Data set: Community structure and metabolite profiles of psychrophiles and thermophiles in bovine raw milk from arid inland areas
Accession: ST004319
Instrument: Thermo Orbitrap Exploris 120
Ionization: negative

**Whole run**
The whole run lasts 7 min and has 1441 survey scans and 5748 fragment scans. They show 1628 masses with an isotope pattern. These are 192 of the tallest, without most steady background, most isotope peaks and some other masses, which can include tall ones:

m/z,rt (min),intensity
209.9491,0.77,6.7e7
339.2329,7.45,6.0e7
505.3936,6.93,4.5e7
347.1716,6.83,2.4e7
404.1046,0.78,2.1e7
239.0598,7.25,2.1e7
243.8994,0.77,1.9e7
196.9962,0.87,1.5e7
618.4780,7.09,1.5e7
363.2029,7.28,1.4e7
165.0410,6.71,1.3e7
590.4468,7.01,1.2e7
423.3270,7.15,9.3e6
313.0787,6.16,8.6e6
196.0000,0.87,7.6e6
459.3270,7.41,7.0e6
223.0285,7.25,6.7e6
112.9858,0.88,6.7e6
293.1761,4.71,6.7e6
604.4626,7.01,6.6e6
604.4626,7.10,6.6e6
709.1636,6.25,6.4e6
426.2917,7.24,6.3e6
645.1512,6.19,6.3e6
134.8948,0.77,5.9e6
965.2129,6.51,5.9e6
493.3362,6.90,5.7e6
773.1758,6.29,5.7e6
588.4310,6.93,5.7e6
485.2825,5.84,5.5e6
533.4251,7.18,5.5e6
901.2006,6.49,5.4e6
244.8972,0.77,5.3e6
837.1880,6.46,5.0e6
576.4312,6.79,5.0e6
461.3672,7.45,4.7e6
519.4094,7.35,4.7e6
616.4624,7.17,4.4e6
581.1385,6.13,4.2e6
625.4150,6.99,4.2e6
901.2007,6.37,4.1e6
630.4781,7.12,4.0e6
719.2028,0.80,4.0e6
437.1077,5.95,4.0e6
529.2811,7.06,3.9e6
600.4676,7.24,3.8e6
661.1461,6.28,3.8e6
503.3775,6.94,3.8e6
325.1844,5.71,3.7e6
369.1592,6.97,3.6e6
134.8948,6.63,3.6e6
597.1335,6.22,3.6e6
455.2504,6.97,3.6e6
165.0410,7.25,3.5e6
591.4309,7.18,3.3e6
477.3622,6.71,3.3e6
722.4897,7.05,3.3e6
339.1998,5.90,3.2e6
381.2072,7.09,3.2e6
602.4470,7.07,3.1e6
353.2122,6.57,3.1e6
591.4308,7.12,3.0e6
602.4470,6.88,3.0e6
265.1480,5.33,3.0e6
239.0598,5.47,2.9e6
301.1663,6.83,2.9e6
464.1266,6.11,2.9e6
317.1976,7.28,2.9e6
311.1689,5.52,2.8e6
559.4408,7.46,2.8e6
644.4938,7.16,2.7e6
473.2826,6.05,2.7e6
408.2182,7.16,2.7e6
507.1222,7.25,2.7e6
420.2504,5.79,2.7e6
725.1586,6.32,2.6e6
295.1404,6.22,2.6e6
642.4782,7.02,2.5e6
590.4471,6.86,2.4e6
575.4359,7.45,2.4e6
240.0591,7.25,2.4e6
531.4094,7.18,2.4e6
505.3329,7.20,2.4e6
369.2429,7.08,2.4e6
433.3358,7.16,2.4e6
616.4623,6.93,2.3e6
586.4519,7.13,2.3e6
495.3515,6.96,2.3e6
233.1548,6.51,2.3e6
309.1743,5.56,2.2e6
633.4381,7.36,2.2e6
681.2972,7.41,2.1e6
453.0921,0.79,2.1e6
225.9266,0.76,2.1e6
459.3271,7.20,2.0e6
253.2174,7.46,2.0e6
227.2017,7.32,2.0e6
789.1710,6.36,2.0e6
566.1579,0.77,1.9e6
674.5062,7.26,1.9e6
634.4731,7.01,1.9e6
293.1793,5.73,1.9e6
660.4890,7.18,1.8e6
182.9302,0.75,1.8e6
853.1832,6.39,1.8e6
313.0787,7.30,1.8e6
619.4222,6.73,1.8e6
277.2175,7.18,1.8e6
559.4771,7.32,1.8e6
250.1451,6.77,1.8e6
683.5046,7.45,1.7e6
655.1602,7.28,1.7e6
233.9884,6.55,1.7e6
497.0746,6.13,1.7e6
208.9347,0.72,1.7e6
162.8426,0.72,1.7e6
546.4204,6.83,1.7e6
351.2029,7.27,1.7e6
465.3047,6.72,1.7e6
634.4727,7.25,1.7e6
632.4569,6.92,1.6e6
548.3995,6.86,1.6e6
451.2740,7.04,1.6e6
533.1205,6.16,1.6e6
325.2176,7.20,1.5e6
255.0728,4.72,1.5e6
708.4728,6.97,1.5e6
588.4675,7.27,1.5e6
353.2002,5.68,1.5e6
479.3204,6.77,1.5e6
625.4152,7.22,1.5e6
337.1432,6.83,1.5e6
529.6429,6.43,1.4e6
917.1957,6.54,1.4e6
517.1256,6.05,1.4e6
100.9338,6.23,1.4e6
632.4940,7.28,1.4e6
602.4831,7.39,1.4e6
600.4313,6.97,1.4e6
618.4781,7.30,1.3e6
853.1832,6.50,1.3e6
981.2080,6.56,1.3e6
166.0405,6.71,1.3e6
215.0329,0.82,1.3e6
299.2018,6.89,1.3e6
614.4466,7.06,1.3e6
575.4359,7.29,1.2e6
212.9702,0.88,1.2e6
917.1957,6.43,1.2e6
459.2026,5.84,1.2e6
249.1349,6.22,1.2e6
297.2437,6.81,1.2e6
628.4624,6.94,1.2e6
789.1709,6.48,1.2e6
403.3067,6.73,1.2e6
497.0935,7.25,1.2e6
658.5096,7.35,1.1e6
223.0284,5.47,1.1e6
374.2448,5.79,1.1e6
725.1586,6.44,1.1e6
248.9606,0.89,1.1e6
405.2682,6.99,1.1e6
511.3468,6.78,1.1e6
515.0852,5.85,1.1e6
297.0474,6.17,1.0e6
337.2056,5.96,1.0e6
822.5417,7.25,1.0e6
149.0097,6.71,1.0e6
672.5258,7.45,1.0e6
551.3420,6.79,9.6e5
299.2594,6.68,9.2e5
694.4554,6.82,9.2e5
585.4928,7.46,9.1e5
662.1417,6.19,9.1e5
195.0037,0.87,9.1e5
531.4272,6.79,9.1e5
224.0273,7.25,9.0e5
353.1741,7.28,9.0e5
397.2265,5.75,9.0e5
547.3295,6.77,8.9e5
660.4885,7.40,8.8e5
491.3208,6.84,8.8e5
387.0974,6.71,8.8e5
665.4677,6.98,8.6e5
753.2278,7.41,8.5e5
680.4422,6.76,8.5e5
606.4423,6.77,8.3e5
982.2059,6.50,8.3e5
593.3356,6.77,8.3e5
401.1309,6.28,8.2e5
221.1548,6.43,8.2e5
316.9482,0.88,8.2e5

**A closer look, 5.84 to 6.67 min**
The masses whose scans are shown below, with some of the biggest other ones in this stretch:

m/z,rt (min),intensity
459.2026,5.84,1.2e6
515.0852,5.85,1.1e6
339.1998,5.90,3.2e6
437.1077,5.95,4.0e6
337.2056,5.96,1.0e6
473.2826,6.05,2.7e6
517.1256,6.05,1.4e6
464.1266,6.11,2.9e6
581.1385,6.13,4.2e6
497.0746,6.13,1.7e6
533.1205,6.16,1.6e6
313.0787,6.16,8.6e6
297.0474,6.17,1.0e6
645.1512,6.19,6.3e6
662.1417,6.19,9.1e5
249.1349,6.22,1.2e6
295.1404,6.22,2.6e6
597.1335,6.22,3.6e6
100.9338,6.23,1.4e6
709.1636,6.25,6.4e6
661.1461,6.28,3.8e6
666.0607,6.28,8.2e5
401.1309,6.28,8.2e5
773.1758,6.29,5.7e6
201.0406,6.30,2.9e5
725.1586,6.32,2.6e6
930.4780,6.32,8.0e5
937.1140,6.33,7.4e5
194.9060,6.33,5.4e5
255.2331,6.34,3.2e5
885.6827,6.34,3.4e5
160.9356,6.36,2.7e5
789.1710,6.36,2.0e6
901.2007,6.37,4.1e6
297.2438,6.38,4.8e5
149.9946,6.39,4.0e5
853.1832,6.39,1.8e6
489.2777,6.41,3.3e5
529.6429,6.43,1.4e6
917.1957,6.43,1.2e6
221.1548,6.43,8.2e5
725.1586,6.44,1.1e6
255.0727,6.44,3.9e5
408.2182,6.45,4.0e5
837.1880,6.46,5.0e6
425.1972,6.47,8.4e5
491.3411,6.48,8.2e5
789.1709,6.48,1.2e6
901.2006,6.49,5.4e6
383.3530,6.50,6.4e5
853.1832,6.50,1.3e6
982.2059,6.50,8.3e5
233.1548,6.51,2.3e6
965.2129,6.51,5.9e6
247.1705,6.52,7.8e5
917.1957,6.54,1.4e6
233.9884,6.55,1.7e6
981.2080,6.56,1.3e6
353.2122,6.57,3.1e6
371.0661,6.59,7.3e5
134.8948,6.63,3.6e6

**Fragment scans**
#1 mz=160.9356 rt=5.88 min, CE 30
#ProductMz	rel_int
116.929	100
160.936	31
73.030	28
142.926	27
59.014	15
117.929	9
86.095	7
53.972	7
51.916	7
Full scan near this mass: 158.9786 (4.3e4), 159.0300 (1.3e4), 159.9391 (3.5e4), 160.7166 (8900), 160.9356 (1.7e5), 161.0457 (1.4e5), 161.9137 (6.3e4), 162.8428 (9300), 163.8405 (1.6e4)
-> Reads as inorganic or metal-containing ion.

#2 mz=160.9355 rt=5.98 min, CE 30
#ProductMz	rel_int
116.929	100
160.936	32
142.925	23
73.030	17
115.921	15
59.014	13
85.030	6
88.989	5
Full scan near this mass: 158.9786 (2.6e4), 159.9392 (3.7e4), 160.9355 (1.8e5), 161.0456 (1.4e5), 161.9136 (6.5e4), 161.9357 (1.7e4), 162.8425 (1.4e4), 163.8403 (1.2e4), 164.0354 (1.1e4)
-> Reads as inorganic or metal-containing ion.

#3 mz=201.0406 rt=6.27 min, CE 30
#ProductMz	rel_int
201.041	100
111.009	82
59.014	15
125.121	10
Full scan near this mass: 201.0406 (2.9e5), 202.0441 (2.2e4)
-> Ion C8H9O6-, likely [M-H]- of C8H10O6; structure open.
Peak formulas, by exact mass:
59.014: C2H3O2-
111.009: C5H3O3- (loss of C3H6O3)
201.041: C8H9O6- precursor
Possible structures for C8H10O6 [M-H]- (probability):
0.37 [5-(2-hydroxyethyl)-2-oxo-1,3-dioxol-4-yl]methyl acetate, CC(=O)OCc1oc(=O)oc1CCO
0.13 2-[2-(2-ethoxy-2-oxoethyl)-3-oxooxiran-2-yl]acetic acid, CCOC(=O)CC1(CC(=O)O)OC1=O
0.09 2-(1,2-dihydroxypropyl)-1,3-dioxepine-4,7-dione, CC(O)C(O)C1OC(=O)C=CC(=O)O1
0.41 something else

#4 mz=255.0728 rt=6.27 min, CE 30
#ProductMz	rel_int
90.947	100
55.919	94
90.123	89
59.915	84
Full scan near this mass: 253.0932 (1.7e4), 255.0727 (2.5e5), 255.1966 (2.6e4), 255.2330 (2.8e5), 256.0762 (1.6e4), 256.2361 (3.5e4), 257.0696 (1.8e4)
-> Best ion formula, uncertain: C8H15O9-. The spectrum may be mixed.

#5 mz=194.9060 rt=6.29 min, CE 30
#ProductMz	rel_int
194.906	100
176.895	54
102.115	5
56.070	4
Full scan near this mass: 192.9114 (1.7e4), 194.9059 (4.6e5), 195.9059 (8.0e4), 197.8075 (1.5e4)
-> Reads as inorganic or metal-containing ion. This scan alone may not settle the call.

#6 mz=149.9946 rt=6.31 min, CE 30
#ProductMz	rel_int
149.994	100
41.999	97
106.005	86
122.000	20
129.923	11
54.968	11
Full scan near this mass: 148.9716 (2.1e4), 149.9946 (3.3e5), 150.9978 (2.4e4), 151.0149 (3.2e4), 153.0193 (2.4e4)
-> Ion C5N3O3-, likely [M-H]- of C5HN3O3; structure open.

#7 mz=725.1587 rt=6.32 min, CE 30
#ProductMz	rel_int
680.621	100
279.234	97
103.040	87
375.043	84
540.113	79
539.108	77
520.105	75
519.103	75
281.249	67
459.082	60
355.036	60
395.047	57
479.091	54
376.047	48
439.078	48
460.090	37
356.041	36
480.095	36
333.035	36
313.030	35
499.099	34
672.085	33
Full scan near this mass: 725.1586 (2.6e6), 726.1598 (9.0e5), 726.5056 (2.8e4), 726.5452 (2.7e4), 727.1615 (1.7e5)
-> Not annotated.

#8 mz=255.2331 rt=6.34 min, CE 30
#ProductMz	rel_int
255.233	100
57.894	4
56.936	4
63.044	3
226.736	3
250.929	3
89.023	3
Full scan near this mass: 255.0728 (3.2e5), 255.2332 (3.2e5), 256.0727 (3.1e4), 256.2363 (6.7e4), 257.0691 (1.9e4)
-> Best ion formula, uncertain: C16H31O2-. The spectrum may be mixed.

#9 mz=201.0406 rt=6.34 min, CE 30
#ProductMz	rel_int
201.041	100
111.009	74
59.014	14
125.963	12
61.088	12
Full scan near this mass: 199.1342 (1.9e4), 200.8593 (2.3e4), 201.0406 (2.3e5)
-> Ion C8H9O6-, likely [M-H]- of C8H10O6; structure open.
Peak formulas, by exact mass:
59.014: C2H3O2-
111.009: C5H3O3- (loss of C3H6O3)
201.041: C8H9O6- precursor
Possible structures for C8H10O6 [M-H]- (probability):
0.40 [5-(2-hydroxyethyl)-2-oxo-1,3-dioxol-4-yl]methyl acetate, CC(=O)OCc1oc(=O)oc1CCO
0.14 2-[2-(2-ethoxy-2-oxoethyl)-3-oxooxiran-2-yl]acetic acid, CCOC(=O)CC1(CC(=O)O)OC1=O
0.08 2-(1,2-dihydroxypropyl)-1,3-dioxepine-4,7-dione, CC(O)C(O)C1OC(=O)C=CC(=O)O1
0.38 something else

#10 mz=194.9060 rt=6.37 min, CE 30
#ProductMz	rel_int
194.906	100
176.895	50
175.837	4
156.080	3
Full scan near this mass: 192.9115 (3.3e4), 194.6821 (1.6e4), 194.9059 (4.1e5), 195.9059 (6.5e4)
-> Reads as inorganic or metal-containing ion. This scan alone may not settle the call.

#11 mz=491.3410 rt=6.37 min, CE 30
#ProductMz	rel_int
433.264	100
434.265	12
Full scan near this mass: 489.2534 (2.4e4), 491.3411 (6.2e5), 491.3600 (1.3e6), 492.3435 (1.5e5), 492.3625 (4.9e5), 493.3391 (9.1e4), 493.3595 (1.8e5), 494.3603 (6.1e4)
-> Formula candidates: C30H43N4O2-, score 0.10. The spectrum may be mixed.

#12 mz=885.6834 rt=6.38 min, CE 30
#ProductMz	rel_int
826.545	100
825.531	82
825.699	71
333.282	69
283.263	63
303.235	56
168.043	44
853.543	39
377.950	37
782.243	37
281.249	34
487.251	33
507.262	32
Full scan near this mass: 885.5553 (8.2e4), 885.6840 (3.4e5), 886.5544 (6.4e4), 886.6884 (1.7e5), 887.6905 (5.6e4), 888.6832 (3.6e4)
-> Best ion formula, uncertain: C54H93O9-.

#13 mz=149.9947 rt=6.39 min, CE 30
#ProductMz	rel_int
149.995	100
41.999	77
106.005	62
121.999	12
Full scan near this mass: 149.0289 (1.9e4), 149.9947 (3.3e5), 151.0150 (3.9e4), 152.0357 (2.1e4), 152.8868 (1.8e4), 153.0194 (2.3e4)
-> Ion C5N3O3-, likely [M-H]- of C5HN3O3; structure open.

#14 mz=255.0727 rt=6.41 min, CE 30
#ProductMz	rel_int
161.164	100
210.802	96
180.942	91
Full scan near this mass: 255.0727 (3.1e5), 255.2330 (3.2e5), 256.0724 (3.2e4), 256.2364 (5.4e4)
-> Best ion formula, uncertain: C8H15O9-. The spectrum may be mixed.

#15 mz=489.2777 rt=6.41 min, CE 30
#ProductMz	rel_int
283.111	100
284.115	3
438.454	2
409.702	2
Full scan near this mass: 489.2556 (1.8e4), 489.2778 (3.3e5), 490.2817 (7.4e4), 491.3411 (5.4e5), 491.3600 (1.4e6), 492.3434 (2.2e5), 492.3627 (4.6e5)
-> Ion C28H42O5P-, likely [M-H]- of C28H43O5P; structure open. This scan alone may not settle the call.
Peak formulas, by exact mass:
283.111: C14H20O4P-

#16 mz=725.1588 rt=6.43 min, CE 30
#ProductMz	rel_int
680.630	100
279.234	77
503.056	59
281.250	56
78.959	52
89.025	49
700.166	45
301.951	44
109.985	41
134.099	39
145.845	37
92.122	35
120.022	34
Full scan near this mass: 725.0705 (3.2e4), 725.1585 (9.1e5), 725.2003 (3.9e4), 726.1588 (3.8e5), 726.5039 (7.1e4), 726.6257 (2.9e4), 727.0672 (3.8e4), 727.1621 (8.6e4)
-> Best ion formula, uncertain: C31H33O20-. This scan alone may not settle the call. Some main peaks are unassigned, so the spectrum may be mixed.

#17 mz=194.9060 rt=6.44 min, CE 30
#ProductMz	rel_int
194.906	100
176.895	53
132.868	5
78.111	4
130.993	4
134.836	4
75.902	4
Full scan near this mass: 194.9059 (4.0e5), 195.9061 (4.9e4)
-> Reads as inorganic or metal-containing ion.

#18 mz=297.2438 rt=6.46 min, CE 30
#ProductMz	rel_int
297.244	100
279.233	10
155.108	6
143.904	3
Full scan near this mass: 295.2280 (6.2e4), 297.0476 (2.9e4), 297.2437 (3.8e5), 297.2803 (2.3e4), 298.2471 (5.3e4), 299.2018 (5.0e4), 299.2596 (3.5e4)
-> Tentatively FA 18:1+1O, CCCCCCCCC1OC1CCCCCCCC(=O)O or a related isomer (C18H34O3, [M-H]-).
Peak formulas, by exact mass:
155.108: C9H15O2-
279.233: C18H31O2- (loss of H2O)
297.244: C18H33O3- precursor

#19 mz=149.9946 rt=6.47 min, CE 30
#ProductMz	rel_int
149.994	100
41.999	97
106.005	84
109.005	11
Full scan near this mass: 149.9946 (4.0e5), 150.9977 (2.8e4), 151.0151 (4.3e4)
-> Ion C5N3O3-, likely [M-H]- of C5HN3O3; structure open.

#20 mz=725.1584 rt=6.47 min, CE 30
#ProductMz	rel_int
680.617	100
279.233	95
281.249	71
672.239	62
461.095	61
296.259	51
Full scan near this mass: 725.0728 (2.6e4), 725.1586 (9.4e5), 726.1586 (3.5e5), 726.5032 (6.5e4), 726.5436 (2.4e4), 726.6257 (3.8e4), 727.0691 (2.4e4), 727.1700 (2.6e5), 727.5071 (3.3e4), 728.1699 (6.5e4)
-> Best ion formula, uncertain: C31H33O20-. This scan alone may not settle the call.

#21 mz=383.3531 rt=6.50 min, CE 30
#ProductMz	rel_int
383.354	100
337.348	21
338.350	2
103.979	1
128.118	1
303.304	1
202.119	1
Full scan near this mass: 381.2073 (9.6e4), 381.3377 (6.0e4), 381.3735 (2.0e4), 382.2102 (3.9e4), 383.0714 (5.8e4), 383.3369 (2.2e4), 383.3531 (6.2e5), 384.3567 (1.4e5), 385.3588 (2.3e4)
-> Best ion formula, uncertain: C24H47O3-. Class: Fatty Acyls.
Peak formulas, by exact mass:
337.348: C23H45O- (loss of CH2O2)
383.354: C24H47O3- precursor

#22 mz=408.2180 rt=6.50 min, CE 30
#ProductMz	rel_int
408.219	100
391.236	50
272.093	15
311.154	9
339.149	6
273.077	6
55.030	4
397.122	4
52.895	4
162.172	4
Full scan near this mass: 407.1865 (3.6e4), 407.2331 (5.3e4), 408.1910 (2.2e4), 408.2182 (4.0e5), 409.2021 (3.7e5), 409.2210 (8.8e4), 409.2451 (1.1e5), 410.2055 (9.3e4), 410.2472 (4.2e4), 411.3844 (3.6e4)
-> Unassigned.

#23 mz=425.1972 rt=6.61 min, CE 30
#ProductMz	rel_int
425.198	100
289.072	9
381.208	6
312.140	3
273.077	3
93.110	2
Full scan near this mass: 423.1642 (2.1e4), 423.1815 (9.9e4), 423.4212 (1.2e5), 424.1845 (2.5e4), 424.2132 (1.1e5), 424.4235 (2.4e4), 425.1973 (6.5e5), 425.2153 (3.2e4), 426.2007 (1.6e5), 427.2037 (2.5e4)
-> Best ion formula, uncertain: C25H29O6-.
Peak formulas, by exact mass:
273.077: C15H13O5-
289.072: C15H13O6-
381.208: C24H29O4- (loss of CO2)
425.198: C25H29O6- precursor

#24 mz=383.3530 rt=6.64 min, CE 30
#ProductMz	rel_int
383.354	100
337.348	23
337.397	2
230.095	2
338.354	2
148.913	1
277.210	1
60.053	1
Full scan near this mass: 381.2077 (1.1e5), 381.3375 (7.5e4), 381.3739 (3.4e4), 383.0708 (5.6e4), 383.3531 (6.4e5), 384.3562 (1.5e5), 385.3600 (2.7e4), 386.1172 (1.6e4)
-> Composition C24H47O3-; not identified further. This scan alone may not settle the call.
Peak formulas, by exact mass:
337.348: C23H45O- (loss of CH2O2)
383.354: C24H47O3- precursor

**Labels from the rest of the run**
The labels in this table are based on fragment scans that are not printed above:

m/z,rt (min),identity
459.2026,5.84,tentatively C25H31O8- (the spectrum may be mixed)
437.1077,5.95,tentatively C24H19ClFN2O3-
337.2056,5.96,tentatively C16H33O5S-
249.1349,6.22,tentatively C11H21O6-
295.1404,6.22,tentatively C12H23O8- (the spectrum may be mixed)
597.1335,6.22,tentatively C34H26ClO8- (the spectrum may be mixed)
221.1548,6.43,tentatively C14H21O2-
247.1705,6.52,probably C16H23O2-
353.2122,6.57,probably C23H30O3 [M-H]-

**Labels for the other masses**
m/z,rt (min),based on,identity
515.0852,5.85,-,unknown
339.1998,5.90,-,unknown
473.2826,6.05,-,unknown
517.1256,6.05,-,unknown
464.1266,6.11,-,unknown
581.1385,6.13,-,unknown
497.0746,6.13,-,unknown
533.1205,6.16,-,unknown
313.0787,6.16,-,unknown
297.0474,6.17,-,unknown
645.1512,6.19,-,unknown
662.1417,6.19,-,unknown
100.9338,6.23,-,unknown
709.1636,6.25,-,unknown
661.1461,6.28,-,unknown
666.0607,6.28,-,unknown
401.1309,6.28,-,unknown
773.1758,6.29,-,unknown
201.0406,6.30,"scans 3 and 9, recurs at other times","probably C8H10O6 [M-H]- (perhaps background, or a peak's tail)"
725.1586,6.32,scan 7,unknown
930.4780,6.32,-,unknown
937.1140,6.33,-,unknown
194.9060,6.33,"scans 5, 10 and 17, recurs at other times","probably an inorganic or metal-containing ion (perhaps background, or a peak's tail)"
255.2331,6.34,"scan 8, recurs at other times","tentatively C16H31O2- (the spectrum may be mixed) (perhaps background, or a peak's tail)"
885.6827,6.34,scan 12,tentatively C54H93O9-
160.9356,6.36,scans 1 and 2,probably an inorganic or metal-containing ion
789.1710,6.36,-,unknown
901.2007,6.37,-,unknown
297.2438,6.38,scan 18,"tentatively FA 18:1+1O or an isomer, C18H34O3 [M-H]-"
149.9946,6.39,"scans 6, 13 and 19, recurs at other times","probably C5HN3O3 [M-H]- (perhaps background, or a peak's tail)"
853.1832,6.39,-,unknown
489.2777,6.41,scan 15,probably C28H43O5P [M-H]-
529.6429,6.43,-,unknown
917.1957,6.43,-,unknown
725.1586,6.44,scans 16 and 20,tentatively C31H33O20- (the spectrum may be mixed)
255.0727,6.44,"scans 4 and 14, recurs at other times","tentatively C8H15O9- (the spectrum may be mixed) (perhaps background, or a peak's tail)"
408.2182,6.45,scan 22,unknown
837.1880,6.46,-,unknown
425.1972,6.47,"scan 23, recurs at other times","tentatively C25H29O6- (perhaps background, or a peak's tail)"
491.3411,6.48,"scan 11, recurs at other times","unknown (perhaps background, or a peak's tail)"
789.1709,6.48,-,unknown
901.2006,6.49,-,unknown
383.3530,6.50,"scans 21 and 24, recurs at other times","tentatively C24H47O3- (perhaps background, or a peak's tail)"
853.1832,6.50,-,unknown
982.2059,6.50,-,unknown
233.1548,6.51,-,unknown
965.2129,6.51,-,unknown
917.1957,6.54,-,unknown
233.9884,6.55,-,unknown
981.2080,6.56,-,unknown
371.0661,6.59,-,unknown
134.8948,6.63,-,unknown